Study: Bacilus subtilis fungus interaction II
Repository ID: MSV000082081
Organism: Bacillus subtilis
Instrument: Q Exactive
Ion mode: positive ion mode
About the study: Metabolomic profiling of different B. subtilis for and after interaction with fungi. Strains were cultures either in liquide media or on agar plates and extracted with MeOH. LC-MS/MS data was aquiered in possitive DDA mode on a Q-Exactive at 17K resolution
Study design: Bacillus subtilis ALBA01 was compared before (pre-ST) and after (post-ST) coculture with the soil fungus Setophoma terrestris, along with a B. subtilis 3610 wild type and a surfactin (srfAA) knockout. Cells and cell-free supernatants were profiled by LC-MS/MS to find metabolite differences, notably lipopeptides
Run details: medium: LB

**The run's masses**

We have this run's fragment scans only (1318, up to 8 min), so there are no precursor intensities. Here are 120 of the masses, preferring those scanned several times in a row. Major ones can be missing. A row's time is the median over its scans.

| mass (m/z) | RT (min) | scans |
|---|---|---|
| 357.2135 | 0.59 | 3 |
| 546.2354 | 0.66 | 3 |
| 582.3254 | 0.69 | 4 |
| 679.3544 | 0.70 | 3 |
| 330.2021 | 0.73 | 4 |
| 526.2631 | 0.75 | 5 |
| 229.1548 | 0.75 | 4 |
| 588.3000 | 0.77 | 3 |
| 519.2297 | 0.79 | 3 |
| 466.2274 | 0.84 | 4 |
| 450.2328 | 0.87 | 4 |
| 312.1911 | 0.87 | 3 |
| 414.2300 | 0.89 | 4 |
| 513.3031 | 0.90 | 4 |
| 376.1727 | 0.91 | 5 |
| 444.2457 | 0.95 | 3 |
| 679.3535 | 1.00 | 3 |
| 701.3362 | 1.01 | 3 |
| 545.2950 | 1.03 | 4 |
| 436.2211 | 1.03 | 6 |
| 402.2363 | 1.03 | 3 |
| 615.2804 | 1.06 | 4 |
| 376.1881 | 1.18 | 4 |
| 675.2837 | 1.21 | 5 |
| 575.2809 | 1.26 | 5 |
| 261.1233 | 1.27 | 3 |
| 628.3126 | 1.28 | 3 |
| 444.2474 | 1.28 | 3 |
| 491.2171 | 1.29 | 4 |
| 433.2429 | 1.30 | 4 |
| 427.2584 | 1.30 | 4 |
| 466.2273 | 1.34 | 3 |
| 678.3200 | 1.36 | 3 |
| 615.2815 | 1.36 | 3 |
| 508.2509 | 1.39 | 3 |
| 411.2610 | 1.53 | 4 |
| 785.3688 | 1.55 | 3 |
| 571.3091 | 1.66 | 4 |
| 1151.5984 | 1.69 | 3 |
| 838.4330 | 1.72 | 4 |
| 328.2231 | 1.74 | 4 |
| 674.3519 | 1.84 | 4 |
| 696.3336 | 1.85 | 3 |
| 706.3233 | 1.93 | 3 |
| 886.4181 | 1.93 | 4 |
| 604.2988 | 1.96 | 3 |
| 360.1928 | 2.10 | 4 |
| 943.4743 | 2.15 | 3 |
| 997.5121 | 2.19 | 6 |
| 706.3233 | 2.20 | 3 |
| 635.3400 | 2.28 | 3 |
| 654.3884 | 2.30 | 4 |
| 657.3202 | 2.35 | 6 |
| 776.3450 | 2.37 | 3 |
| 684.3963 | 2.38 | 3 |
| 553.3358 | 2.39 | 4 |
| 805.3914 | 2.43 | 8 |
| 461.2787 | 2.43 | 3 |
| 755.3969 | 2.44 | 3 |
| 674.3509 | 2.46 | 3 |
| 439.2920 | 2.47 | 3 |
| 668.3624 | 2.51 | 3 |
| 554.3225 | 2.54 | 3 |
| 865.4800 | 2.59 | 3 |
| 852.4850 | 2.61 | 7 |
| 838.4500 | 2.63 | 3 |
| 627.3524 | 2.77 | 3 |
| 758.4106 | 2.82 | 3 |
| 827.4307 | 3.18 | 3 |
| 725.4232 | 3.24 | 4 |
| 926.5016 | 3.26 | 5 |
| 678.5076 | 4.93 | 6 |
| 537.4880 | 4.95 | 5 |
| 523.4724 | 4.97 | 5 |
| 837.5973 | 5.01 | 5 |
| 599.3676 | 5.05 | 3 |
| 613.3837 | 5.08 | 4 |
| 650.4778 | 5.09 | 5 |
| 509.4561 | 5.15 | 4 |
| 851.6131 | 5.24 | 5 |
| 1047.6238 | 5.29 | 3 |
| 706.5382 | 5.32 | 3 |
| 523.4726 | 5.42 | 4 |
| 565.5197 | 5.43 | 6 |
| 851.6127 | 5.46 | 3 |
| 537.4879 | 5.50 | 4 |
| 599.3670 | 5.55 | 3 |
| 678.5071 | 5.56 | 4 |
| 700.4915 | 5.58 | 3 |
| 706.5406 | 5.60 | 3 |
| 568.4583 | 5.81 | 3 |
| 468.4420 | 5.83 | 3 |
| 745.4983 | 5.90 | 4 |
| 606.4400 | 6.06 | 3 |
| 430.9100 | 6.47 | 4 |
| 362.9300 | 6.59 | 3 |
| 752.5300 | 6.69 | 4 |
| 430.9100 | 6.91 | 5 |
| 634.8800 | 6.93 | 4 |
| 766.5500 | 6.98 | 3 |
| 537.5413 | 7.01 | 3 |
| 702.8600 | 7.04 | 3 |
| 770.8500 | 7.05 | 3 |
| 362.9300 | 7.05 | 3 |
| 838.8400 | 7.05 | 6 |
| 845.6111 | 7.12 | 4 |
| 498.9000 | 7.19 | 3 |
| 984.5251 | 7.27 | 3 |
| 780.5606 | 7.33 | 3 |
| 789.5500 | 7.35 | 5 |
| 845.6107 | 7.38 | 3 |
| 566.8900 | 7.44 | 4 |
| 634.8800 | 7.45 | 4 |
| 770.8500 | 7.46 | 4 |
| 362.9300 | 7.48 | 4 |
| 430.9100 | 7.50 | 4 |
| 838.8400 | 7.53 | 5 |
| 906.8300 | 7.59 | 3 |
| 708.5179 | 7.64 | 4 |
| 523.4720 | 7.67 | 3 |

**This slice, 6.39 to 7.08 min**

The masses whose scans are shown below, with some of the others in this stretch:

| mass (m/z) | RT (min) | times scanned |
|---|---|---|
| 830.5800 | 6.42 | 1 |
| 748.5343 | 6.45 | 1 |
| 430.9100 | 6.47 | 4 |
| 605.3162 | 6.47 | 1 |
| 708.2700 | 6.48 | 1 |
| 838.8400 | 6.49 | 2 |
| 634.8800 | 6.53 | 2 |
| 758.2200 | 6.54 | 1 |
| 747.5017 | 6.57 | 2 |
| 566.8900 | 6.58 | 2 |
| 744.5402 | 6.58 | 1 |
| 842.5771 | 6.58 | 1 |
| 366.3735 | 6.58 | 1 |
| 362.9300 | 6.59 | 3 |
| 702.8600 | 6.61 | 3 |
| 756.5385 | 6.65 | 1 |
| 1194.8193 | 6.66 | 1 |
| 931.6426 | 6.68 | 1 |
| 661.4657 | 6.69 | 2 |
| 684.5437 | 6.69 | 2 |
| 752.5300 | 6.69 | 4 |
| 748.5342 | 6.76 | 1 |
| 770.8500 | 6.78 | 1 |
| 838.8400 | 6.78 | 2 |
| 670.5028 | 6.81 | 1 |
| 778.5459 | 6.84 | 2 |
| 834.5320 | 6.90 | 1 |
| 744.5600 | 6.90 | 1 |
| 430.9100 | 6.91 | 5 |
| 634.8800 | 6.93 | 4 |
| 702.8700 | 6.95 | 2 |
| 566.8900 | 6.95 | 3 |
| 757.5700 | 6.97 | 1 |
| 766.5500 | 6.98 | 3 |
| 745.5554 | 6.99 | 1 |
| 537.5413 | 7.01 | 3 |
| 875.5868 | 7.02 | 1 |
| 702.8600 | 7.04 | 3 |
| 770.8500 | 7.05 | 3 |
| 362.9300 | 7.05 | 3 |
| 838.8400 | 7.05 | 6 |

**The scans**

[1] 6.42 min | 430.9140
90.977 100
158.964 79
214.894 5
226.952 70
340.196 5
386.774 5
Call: Reads as salt cluster ion. Estimated probability 0.84.

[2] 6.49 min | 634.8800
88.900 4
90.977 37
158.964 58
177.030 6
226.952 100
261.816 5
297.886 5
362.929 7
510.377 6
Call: Reads as salt cluster ion. Estimated probability 0.80.

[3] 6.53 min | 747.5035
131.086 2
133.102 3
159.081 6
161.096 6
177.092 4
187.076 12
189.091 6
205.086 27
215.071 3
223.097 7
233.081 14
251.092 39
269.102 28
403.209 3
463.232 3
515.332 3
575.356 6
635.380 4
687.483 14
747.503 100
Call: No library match. Formula candidates: C41H72NaO10+ 0.19. Losses from the precursor: C2H4O2 to 687.483. Low-mass fragments fit 133.102 C10H13+.

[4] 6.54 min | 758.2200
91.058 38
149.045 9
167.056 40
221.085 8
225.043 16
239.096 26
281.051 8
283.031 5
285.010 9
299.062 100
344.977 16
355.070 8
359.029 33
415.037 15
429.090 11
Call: Reads as siloxane background ion. Estimated probability 0.95.

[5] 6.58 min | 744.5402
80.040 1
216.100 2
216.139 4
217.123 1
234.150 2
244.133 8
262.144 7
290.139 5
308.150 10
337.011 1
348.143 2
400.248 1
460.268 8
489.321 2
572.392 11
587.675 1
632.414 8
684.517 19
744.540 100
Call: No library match. Formula candidates: C42H75NNaO8+ 0.14.

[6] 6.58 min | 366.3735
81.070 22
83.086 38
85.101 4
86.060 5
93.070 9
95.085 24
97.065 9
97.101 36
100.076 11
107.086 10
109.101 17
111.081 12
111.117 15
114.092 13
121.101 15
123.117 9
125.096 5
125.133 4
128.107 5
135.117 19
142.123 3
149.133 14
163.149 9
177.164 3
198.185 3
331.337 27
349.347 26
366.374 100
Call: C24H48NO+; most likely C24H47NO as [M+H]+. No structure assigned. Estimated probability 0.86. Class: Fatty Acyls.

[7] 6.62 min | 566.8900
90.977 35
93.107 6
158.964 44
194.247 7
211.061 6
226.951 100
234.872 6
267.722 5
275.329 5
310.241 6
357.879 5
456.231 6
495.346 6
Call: Reads as salt cluster ion. Estimated probability 0.80.

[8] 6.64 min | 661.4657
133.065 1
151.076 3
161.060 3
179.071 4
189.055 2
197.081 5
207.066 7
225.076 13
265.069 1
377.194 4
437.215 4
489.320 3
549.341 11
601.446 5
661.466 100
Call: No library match. Formula candidates: C37H66NaO8+ 0.62. Top candidate: [M+Na]+ of C37H66O8. Losses from the precursor: C2H4O2 to 601.446. Low-mass fragments fit 151.076 C9H11O2+.

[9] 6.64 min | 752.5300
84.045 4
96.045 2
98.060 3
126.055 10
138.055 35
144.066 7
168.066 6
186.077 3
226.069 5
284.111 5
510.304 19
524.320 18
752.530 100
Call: Best ion formula, uncertain: C40H75NNaO10+. Another ion of the same compound would help confirm this. Estimated probability 0.71.

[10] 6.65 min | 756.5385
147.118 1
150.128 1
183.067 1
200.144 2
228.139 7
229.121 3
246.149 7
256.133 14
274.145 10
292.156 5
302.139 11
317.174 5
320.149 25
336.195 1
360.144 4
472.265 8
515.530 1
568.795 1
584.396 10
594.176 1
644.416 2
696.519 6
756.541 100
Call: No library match. Formula: undetermined. Losses from the precursor: C2H4O2 to 696.519. Low-mass fragments fit 150.128 C10H16N+.

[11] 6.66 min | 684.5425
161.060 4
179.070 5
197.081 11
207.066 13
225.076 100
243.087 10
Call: C39H74NO8+; most likely C39H70O8 as [M+NH4]+. No structure assigned. Estimated probability 0.78.

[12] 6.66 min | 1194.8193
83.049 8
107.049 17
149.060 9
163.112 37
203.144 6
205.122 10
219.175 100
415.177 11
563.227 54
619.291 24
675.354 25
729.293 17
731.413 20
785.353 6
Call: Likely Antioxidant 1010, CC(C)(C)c1cc(CCC(=O)OCC(COC(=O)CCc2cc(C(C)(C)C)c(O)c(C(C)(C)C)c2)(COC(=O)CCc2cc(C(C)(C)C)c(O)c(C(C)(C)C)c2)COC(=O)CCc2cc(C(C)(C)C)c(O)c(C(C)(C)C)c2)cc(C(C)(C)C)c1O (C73H108O12, [M+NH4]+). Estimated probability 0.85.
Chance of each structure for C73H108O12 [M+NH4]+: Antioxidant 1010, CC(C)(C)c1cc(CCC(=O)OCC(COC(=O)CCc2cc(C(C)(C)C)c(O)c(C(C)(C)C)c2)(COC(=O)CCc2cc(C(C)(C)C)c(O)c(C(C)(C)C)c2)COC(=O)CCc2cc(C(C)(C)C)c(O)c(C(C)(C)C)c2)cc(C(C)(C)C)c1O: 0.85; none of these: 0.15

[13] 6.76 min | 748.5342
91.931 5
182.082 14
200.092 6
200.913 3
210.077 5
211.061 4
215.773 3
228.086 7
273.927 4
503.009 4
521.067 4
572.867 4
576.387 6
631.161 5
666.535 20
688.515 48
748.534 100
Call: Best ion formula, uncertain: C41H75NNaO9+. Estimated probability 0.68.

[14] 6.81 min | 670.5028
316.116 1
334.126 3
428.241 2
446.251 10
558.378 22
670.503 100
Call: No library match. Formula candidates: C34H73NO9P+ 0.52. Top candidate: [M+H]+ of C34H72NO9P.

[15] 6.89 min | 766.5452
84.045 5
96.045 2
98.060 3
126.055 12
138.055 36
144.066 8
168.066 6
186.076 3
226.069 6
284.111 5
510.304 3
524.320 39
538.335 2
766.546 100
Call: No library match. Formula: undetermined. Low-mass fragments fit 168.066 C8H10NO3+, 144.066 C6H10NO3+, 138.055 C7H8NO2+, 126.055 C6H8NO2+, 84.045 C4H6NO+.

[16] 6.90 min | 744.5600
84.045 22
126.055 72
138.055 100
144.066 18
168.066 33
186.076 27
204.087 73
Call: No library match. Formula candidates: C39H79NNaO10+ 0.36. Low-mass fragments fit 168.066 C8H10NO3+, 144.066 C6H10NO3+, 138.055 C7H8NO2+, 126.055 C6H8NO2+, 84.045 C4H6NO+.

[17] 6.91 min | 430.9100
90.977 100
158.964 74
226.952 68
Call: Reads as salt cluster ion. Estimated probability 0.80.

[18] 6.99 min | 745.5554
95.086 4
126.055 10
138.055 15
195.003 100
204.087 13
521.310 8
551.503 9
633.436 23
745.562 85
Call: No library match. Formula: undetermined. Low-mass fragments fit 138.055 C7H8NO2+, 126.055 C6H8NO2+.

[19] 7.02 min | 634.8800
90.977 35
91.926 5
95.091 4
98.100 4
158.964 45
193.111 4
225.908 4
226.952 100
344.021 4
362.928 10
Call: Reads as salt cluster ion. Estimated probability 0.80.

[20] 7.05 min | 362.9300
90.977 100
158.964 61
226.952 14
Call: Reads as salt cluster ion. Estimated probability 0.97.

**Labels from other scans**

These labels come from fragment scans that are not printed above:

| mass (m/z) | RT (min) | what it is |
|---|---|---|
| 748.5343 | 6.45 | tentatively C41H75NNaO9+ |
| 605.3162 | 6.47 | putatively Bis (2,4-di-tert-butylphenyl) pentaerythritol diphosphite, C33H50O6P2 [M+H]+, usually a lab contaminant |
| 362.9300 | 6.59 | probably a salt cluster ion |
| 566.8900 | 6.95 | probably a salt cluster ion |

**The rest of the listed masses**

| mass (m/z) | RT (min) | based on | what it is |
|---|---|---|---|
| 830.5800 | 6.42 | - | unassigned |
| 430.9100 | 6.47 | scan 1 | probably a salt cluster ion |
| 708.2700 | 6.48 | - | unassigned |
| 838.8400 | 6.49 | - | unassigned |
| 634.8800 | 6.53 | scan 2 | probably a salt cluster ion |
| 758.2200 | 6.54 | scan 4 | probably a siloxane background ion |
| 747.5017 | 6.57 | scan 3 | unassigned |
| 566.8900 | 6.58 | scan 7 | probably a salt cluster ion |
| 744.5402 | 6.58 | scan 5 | unassigned |
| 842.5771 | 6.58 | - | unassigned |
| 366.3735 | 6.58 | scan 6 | probably C24H47NO [M+H]+ |
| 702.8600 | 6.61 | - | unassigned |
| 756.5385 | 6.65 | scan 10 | unassigned |
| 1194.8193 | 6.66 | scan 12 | likely Antioxidant 1010, C73H108O12 [M+NH4]+, usually a lab contaminant |
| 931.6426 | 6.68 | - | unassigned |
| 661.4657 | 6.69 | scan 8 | unassigned |
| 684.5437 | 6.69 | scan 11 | probably C39H70O8 [M+NH4]+ |
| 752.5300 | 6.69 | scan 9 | tentatively C40H75NNaO10+ |
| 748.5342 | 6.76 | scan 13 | tentatively C41H75NNaO9+ |
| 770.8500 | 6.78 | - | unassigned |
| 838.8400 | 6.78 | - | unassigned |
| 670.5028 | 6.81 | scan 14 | unassigned |
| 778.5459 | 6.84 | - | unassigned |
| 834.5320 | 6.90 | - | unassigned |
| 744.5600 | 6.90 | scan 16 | unassigned |
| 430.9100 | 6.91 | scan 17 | probably a salt cluster ion |
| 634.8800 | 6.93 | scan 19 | probably a salt cluster ion |
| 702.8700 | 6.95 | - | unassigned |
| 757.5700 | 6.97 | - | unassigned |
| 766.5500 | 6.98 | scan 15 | unassigned |
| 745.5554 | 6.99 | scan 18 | unassigned |
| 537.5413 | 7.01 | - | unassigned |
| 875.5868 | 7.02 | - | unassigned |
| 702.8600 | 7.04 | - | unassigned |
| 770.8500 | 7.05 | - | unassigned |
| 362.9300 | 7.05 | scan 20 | probably a salt cluster ion |
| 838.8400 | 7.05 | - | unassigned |